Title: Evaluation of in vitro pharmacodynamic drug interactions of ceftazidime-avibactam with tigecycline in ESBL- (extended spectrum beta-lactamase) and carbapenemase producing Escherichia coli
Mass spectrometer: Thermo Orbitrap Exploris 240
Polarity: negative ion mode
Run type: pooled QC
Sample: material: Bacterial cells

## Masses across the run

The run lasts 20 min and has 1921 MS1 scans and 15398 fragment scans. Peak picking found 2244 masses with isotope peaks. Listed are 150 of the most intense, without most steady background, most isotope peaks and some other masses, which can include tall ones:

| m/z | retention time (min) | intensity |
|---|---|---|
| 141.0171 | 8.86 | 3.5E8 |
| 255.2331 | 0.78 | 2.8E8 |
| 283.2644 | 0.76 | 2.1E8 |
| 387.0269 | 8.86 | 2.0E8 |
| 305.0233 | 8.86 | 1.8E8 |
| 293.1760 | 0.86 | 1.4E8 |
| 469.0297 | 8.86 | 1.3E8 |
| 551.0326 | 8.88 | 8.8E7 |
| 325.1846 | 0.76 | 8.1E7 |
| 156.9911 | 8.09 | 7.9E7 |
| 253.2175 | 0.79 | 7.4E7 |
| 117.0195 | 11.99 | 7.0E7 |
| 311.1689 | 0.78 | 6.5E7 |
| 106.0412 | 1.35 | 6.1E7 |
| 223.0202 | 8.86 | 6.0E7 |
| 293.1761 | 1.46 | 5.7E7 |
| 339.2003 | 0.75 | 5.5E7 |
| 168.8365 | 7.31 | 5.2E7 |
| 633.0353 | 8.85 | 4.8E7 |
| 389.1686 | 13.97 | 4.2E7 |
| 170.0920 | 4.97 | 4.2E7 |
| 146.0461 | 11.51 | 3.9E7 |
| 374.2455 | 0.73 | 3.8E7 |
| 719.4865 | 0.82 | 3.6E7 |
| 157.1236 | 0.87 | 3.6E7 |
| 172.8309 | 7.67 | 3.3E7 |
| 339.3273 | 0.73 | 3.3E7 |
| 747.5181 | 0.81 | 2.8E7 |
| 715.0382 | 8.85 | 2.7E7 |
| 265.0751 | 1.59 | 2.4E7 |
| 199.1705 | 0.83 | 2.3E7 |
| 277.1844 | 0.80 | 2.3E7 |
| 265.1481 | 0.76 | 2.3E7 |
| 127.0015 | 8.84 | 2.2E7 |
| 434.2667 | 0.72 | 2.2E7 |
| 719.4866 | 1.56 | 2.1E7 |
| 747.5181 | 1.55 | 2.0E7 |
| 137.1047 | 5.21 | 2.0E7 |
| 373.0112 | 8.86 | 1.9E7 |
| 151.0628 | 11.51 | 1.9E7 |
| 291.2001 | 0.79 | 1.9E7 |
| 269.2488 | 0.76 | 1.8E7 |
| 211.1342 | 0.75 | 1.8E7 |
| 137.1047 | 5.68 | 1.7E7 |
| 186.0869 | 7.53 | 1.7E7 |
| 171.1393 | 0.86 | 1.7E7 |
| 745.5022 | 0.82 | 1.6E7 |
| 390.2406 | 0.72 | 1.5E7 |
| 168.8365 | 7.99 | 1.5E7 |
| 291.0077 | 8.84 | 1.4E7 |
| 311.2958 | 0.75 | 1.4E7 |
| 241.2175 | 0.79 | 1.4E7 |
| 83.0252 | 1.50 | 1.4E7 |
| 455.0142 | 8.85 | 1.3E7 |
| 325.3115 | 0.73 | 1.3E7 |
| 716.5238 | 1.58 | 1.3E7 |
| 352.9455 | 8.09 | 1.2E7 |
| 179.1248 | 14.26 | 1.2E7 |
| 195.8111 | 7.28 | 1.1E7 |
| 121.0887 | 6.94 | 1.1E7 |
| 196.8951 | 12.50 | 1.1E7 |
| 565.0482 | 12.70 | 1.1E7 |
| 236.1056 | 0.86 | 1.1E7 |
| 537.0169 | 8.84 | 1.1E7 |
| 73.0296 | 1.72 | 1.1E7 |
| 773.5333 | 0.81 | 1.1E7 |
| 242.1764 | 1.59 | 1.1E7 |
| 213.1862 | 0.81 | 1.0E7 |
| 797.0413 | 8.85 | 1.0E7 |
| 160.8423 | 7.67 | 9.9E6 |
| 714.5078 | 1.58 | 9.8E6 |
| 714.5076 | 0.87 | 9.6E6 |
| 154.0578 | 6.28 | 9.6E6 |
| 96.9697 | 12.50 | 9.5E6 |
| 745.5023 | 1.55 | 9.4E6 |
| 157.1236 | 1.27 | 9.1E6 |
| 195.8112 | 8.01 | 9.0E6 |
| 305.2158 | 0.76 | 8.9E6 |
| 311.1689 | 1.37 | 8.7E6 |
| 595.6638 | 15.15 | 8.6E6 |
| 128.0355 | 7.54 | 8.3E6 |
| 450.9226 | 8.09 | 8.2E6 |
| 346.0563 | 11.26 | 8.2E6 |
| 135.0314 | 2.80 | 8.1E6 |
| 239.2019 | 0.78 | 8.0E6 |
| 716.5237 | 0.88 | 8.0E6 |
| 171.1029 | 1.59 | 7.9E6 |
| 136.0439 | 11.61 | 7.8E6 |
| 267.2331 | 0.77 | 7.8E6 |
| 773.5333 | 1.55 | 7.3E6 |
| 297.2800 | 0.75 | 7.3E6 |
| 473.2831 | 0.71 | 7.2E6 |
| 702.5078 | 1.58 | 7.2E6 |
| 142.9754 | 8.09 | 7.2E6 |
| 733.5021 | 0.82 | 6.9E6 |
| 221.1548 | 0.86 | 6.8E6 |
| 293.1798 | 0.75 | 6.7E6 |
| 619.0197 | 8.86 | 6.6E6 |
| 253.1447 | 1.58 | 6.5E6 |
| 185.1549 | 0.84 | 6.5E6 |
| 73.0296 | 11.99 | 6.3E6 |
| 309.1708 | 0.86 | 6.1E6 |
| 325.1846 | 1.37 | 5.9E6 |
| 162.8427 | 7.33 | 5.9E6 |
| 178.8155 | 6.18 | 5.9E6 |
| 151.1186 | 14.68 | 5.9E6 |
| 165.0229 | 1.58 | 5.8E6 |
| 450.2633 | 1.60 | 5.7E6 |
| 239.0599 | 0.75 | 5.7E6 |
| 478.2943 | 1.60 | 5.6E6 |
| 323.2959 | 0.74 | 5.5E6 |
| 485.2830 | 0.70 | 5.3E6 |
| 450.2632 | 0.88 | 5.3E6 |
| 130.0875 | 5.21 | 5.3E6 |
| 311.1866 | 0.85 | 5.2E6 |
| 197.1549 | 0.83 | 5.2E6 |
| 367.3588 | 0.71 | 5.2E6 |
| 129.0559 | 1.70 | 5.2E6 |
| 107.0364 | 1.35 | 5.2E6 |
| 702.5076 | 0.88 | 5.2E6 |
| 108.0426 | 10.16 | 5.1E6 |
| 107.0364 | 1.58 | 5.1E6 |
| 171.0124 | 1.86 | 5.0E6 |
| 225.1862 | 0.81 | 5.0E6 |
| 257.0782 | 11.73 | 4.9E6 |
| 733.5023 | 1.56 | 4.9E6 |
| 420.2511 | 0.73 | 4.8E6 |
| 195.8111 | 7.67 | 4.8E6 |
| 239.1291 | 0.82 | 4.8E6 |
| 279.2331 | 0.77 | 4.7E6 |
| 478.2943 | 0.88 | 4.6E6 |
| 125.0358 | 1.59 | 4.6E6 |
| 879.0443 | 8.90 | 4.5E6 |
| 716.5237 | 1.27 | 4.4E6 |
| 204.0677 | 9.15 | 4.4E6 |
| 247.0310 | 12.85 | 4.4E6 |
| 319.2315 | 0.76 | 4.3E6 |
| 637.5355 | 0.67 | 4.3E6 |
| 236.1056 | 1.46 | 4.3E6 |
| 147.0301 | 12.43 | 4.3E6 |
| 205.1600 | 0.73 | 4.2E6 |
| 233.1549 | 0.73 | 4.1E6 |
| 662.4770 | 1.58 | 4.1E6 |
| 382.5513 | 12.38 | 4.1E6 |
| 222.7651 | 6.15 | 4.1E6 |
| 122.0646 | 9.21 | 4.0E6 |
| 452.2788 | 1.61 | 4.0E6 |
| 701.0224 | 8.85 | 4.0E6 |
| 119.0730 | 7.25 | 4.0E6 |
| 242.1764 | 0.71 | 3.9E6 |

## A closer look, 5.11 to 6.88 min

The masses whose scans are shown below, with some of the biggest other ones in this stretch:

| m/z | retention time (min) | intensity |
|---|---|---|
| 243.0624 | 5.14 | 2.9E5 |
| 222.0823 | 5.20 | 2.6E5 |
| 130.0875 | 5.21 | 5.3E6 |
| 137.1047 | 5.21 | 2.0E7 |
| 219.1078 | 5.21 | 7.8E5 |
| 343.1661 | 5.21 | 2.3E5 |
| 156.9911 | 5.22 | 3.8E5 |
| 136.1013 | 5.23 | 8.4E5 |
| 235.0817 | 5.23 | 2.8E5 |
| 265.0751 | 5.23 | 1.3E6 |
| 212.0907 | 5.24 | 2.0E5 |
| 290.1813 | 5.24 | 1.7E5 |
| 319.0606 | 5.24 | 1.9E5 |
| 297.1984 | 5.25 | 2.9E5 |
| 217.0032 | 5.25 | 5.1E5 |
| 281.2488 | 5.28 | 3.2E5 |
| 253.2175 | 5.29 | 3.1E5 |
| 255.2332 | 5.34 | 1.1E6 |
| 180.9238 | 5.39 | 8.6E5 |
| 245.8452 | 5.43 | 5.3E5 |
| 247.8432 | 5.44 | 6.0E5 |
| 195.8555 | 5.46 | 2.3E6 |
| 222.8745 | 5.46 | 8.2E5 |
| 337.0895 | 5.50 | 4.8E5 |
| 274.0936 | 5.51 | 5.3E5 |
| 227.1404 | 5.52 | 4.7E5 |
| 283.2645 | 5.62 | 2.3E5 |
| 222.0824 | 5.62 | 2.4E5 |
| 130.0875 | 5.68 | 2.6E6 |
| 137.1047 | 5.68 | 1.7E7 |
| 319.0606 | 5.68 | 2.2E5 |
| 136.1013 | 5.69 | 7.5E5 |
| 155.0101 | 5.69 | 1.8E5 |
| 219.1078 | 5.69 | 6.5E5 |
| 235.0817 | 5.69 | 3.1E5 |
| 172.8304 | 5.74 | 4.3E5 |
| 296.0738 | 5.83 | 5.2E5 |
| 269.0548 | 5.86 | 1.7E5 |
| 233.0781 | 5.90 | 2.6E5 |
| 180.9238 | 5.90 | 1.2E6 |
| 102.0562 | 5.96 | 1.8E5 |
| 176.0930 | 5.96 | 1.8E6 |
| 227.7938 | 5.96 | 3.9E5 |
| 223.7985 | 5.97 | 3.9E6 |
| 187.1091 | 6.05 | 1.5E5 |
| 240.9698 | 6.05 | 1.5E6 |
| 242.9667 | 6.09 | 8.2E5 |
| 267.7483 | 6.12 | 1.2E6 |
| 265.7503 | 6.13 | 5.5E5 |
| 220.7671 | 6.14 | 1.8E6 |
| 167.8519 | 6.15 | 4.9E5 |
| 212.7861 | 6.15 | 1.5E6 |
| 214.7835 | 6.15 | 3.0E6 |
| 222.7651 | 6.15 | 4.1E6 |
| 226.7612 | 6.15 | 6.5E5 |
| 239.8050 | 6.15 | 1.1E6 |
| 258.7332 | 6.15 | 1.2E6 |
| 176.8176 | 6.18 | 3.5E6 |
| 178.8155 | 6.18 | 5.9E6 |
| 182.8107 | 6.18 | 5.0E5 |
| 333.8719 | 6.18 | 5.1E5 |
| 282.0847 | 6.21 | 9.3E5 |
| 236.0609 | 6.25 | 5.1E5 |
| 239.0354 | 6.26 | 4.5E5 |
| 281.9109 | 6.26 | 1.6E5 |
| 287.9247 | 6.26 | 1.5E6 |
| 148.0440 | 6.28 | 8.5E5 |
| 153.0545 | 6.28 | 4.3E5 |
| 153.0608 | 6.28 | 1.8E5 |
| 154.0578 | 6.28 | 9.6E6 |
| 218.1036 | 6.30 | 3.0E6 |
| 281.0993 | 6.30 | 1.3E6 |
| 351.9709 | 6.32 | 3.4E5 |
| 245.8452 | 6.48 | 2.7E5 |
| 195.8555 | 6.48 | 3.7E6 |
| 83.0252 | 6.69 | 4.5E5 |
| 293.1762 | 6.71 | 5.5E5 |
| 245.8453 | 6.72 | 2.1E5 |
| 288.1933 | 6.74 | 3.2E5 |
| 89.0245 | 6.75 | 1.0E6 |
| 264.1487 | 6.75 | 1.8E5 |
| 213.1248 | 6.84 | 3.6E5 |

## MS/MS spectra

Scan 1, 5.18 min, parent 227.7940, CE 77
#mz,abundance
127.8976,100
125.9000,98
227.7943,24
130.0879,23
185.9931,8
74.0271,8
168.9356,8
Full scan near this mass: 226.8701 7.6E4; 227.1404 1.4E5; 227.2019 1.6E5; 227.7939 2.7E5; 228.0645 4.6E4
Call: Reads as inorganic or metal-containing ion. This scan alone may not settle the call.

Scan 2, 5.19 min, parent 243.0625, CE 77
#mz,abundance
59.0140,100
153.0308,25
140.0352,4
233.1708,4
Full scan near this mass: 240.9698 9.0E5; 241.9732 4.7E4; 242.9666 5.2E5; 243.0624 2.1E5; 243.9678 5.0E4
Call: Likely Pseudouridine, O=c1[nH]cc(C2OC(CO)C(O)C2O)c(=O)[nH]1 (C9H12N2O6, [M-H]-). The spectrum may be mixed.
Annotated peaks:
- 59.0140 = C2H3O2-
- 140.0352 = C6H6NO3-
- 153.0308 = C6H5N2O3- (loss of C3H6O3)
Ranked candidates for C9H12N2O6 [M-H]-:
- Pseudouridine, O=c1[nH]cc(C2OC(CO)C(O)C2O)c(=O)[nH]1 0.72
- O=c1cc(C2OC(CO)C(O)C2O)[nH]c(=O)[nH]1 0.04
- something else 0.24

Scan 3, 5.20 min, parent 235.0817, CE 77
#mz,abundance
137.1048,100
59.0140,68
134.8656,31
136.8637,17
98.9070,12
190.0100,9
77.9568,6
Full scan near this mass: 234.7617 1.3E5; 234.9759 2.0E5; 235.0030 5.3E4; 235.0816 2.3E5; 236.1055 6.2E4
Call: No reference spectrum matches. Formula: undetermined. Precursor loses H3PO4 to 137.1048. The spectrum may be mixed.

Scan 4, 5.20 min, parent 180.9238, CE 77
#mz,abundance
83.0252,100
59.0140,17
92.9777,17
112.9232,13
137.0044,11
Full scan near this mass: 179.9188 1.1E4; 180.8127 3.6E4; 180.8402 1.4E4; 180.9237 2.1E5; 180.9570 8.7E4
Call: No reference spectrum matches. Formula: undetermined.

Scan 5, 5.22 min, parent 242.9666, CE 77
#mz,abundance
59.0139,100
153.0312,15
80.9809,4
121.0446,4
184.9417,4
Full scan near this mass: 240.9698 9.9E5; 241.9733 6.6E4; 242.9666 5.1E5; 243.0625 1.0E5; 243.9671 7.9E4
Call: Best ion formula, uncertain: C9H8BrO3-. This scan alone may not settle the call.
Annotated peaks:
- 59.0139 = C2H3O2-

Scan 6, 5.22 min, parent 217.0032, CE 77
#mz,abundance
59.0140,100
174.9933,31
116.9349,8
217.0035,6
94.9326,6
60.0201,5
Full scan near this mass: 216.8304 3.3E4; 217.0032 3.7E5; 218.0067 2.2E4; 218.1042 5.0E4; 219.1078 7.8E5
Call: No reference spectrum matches. Candidate ion formulas, none certain: C4H11O6P2-, score 0.12. Precursor loses C2H2O to 174.9933.

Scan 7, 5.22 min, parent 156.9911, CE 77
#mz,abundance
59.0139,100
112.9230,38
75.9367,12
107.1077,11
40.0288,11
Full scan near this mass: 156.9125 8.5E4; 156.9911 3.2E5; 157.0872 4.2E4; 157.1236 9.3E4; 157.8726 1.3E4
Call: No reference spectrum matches. Formula: undetermined. Precursor loses H3PO4 to 59.0139.

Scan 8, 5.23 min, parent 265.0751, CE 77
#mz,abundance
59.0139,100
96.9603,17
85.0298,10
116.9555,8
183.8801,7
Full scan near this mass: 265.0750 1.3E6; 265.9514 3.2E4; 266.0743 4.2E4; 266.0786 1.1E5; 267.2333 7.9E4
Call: Likely formula C10H18O6S ([M-H]-, ion C10H17O6S-). This scan alone may not settle the call.
Annotated peaks:
- 59.0139 = C2H3O2-
- 85.0298 = C4H5O2-
- 96.9603 = HO4S-

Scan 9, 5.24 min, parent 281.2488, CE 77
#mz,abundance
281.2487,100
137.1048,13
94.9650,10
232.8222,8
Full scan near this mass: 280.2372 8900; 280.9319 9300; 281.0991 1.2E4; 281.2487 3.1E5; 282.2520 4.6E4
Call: Ion formula C18H33O2-; adduct and structure open.

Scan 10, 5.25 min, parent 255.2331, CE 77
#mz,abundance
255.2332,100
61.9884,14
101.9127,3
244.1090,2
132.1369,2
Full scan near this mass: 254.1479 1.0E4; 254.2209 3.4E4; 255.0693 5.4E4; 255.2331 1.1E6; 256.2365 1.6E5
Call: Ion formula C16H31O2-; adduct and structure open.

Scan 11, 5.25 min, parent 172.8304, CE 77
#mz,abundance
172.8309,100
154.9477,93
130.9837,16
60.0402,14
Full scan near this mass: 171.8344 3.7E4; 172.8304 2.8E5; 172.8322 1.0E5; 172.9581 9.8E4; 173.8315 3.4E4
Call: Reads as inorganic or metal-containing ion. This scan alone may not settle the call.

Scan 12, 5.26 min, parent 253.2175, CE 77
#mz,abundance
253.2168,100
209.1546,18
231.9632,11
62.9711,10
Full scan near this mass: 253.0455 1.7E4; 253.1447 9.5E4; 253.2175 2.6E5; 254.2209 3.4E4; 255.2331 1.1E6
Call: Tentatively the lipid FA 16:1 (C16H30O2, [M-H]-).

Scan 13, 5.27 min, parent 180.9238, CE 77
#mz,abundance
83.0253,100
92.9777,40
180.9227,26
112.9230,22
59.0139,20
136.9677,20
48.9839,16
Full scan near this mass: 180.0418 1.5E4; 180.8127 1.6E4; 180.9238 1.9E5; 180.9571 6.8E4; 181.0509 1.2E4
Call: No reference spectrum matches. Formula: undetermined.

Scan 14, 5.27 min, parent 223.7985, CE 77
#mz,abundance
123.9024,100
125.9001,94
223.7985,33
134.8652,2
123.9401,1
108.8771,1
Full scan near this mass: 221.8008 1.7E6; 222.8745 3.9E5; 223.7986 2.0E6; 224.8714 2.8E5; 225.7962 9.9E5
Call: Reads as inorganic or metal-containing ion. This scan alone may not settle the call.

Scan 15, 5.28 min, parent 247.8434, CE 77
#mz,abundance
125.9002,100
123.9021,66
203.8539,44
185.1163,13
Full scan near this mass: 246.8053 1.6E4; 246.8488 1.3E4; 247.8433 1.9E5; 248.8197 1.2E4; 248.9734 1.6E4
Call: Reads as inorganic or metal-containing ion.

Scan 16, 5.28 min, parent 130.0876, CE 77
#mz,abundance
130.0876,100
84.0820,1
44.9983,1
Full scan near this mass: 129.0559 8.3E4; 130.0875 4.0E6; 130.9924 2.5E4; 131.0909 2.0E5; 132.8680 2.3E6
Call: Ion formula C6H12NO2-; adduct and structure open. Likely class: Carboxylic acids and derivatives. This scan alone may not settle the call.
Annotated peaks:
- 44.9983 = CHO2- (loss of C5H11N)
- 84.0820 = C5H10N- (loss of CH2O2)
- 130.0876 = C6H12NO2- (precursor)

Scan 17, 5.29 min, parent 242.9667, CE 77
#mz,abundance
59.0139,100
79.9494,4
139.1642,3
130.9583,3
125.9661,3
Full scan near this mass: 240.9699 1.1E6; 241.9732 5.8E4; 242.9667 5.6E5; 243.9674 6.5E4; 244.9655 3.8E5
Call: Best ion formula, uncertain: C9H8BrO3-. This scan alone may not settle the call.
Annotated peaks:
- 59.0139 = C2H3O2-

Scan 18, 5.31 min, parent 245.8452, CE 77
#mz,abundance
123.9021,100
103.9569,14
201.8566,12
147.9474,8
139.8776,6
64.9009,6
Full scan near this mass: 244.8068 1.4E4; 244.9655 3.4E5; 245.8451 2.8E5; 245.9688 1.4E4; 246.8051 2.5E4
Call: Reads as inorganic or metal-containing ion.

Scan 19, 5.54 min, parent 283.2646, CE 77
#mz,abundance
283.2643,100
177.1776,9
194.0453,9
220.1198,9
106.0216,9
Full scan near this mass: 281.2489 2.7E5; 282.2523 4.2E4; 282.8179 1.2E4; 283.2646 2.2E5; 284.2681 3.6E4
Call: Ion formula C18H35O2-; adduct and structure open.

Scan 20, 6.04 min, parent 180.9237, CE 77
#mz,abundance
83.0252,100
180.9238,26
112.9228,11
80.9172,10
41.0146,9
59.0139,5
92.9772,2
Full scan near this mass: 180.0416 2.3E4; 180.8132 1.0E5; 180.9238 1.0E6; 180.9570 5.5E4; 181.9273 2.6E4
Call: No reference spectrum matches. Formula: undetermined.

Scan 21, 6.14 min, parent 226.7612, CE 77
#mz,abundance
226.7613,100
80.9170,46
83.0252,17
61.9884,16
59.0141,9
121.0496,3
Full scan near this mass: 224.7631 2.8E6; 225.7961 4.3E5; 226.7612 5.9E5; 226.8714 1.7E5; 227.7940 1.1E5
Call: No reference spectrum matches. Formula: undetermined.

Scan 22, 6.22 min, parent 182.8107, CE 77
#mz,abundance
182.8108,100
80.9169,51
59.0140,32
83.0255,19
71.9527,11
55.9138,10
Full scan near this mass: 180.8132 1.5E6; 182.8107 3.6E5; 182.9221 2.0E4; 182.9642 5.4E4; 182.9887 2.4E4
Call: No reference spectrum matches. Formula: undetermined.

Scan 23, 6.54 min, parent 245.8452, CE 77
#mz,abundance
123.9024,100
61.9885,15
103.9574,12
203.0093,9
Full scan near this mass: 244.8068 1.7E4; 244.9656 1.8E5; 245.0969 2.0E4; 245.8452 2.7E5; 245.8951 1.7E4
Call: Reads as inorganic or metal-containing ion. This scan alone may not settle the call.

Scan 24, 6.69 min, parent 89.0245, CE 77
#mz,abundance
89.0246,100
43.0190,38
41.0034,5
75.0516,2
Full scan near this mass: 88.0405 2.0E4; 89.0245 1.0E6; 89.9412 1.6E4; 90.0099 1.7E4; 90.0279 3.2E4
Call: Ion formula C3H5O3-; adduct and structure open.
Annotated peaks:
- 41.0034 = C2HO- (loss of CH4O2)
- 43.0190 = C2H3O- (loss of CH2O2)
- 89.0246 = C3H5O3- (precursor)

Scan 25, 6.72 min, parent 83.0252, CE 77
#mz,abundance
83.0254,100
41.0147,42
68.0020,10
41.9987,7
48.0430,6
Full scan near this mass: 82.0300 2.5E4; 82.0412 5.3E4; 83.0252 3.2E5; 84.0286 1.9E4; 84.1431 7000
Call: Likely formula C3H4N2O ([M-H]-, ion C3H3N2O-).
Annotated peaks:
- 41.9987 = CNO- (loss of C2H3N)
- 68.0020 = C2N2O-•
- 83.0254 = C3H3N2O- (precursor)
Ranked candidates for C3H4N2O [M-H]-:
- N-cyanoacetamide, CC(=O)NC#N 0.30
- something else 0.70

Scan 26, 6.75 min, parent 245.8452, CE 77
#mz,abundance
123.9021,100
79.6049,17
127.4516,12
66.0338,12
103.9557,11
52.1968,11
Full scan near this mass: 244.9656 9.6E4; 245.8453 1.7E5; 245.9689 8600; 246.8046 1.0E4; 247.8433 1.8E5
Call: Reads as inorganic or metal-containing ion. This scan alone may not settle the call.

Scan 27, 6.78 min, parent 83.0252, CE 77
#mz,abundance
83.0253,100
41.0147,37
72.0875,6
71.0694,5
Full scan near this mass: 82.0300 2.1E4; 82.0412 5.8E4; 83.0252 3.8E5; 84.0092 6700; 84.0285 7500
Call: Ion formula C3H3N2O-; adduct and structure open.
Ranked candidates for C3H4N2O [M-H]-:
- 1,3-Dihydroimidazol-2-one, O=c1[nH]cc[nH]1 0.28
- Cyanoacetamide, N#CCC(N)=O 0.05
- 4H-1,3-oxazol-5-imine, N=C1CN=CO1 0.04
- something else 0.63

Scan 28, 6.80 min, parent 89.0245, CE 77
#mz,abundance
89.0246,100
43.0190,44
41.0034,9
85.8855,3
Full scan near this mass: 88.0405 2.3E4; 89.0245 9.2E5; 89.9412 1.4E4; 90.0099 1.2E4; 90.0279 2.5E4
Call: Ion formula C3H5O3-; adduct and structure open.
Annotated peaks:
- 41.0034 = C2HO- (loss of CH4O2)
- 43.0190 = C2H3O- (loss of CH2O2)
- 89.0246 = C3H5O3- (precursor)

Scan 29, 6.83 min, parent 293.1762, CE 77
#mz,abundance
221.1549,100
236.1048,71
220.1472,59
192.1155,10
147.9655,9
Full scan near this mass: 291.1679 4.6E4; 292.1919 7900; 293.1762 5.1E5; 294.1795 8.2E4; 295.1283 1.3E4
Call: Formula only (level 4): ion C17H25O4-; adduct uncertain.
Annotated peaks:
- 220.1472 = C14H20O2-•
- 221.1549 = C14H21O2- (loss of C3H4O2)
- 236.1048 = C13H16O4-•

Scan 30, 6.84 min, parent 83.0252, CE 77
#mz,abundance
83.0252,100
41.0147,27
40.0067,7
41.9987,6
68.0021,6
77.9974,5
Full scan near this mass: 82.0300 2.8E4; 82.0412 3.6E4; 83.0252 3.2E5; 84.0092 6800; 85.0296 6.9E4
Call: Likely formula C3H4N2O ([M-H]-, ion C3H3N2O-).
Annotated peaks:
- 41.9987 = CNO- (loss of C2H3N)
- 68.0021 = C2N2O-•
- 83.0252 = C3H3N2O- (precursor)
Ranked candidates for C3H4N2O [M-H]-:
- N-cyanoacetamide, CC(=O)NC#N 0.43
- something else 0.57

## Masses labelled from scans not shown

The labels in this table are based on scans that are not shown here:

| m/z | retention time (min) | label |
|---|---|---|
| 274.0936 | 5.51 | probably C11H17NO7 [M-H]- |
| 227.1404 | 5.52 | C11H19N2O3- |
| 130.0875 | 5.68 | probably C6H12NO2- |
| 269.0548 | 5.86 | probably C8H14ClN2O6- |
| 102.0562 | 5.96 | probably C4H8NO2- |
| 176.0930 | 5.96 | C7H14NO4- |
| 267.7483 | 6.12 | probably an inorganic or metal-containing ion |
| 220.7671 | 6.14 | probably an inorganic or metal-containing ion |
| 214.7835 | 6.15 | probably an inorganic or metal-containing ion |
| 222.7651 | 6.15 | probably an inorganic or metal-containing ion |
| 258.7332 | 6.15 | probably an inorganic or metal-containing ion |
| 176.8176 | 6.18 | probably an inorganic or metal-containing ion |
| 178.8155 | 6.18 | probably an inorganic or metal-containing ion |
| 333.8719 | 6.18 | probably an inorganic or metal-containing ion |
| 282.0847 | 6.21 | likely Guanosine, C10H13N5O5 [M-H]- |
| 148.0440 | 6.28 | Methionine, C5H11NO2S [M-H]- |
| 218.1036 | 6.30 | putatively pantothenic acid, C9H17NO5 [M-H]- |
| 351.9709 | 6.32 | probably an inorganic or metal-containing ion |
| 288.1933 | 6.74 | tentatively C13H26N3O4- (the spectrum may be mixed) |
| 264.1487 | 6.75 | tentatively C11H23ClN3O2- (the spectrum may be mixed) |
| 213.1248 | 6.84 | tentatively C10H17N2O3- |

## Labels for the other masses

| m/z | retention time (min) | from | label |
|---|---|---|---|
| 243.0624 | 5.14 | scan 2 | likely Pseudouridine, C9H12N2O6 [M-H]- (the spectrum may be mixed) |
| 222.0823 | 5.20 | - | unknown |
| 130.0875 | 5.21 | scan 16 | probably C6H12NO2- |
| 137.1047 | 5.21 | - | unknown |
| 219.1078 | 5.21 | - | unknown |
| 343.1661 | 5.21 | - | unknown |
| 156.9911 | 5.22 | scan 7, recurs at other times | unknown (perhaps background, or a peak's tail) |
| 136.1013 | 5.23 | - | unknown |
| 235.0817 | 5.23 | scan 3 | unknown |
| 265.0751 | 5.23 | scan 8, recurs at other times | probably C10H18O6S [M-H]- (perhaps background, or a peak's tail) |
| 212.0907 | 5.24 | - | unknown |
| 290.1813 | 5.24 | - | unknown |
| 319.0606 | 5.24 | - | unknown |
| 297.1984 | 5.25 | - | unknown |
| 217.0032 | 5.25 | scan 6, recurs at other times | unknown (perhaps background, or a peak's tail) |
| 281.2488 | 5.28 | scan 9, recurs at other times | probably C18H33O2- (perhaps background, or a peak's tail) |
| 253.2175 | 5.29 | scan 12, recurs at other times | tentatively FA 16:1, C16H30O2 [M-H]- (perhaps background, or a peak's tail) |
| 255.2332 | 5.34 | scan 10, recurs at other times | probably C16H31O2- (perhaps background, or a peak's tail) |
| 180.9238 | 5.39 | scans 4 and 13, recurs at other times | unknown (perhaps background, or a peak's tail) |
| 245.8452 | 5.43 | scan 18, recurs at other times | probably an inorganic or metal-containing ion (perhaps background, or a peak's tail) |
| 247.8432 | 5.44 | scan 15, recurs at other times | probably an inorganic or metal-containing ion (perhaps background, or a peak's tail) |
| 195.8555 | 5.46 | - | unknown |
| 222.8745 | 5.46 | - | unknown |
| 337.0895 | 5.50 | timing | probably [M+NO3]- of the molecule that gives 274.0936 (C11H17NO7) |
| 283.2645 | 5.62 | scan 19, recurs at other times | probably C18H35O2- (perhaps background, or a peak's tail) |
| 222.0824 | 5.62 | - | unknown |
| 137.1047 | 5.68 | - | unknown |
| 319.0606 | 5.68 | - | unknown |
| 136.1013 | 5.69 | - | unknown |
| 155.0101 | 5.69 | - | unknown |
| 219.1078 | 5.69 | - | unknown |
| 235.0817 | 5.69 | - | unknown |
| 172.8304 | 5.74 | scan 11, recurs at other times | probably an inorganic or metal-containing ion (perhaps background, or a peak's tail) |
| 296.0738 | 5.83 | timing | probably [M+NO3]- of the molecule that gives 269.0548 (C8H14N2O6) |
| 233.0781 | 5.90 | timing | probably [M-H]- of the molecule that gives 269.0548 (C8H14N2O6) |
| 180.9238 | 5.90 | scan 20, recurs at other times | unknown (perhaps background, or a peak's tail) |
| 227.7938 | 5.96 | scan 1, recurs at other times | probably an inorganic or metal-containing ion (perhaps background, or a peak's tail) |
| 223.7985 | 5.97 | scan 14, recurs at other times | probably an inorganic or metal-containing ion (perhaps background, or a peak's tail) |
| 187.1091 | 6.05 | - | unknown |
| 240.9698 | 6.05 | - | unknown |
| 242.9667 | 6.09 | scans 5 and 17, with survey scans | probably an isotope peak of 240.9698, and not the ion that its scan alone suggests |
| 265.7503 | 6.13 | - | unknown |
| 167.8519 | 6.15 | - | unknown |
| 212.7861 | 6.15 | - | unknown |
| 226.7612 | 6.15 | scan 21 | unknown |
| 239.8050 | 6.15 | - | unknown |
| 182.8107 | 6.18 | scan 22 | unknown |
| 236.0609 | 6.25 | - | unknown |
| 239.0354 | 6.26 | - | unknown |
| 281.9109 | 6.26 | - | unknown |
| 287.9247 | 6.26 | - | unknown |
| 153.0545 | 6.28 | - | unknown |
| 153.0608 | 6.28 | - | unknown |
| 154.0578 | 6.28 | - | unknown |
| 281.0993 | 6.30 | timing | probably [M+NO3]- of the molecule that gives 218.1036 (putatively pantothenic acid) |
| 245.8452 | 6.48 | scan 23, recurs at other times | probably an inorganic or metal-containing ion (perhaps background, or a peak's tail) |
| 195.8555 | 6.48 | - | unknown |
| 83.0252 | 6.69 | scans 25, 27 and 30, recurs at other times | probably C3H4N2O [M-H]- (perhaps background, or a peak's tail) |
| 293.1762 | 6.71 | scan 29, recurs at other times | C17H25O4- (perhaps background, or a peak's tail) |
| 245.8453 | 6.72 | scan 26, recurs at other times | probably an inorganic or metal-containing ion (perhaps background, or a peak's tail) |
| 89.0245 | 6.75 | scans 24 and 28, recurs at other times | C3H5O3- (perhaps background, or a peak's tail) |

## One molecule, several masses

- At 5.51 min, 2 masses probably come from one molecule, C11H17NO7: 274.0936 [M-H]- and 337.0895 [M+NO3]-.
- At 5.86 min, 3 masses probably come from one molecule, C8H14N2O6: 269.0548 [M+Cl]-, 233.0781 [M-H]- and 296.0738 [M+NO3]-.
- At 6.30 min, 2 masses probably come from one molecule, putatively pantothenic acid (C9H17NO5): 218.1036 [M-H]- and 281.0993 [M+NO3]-.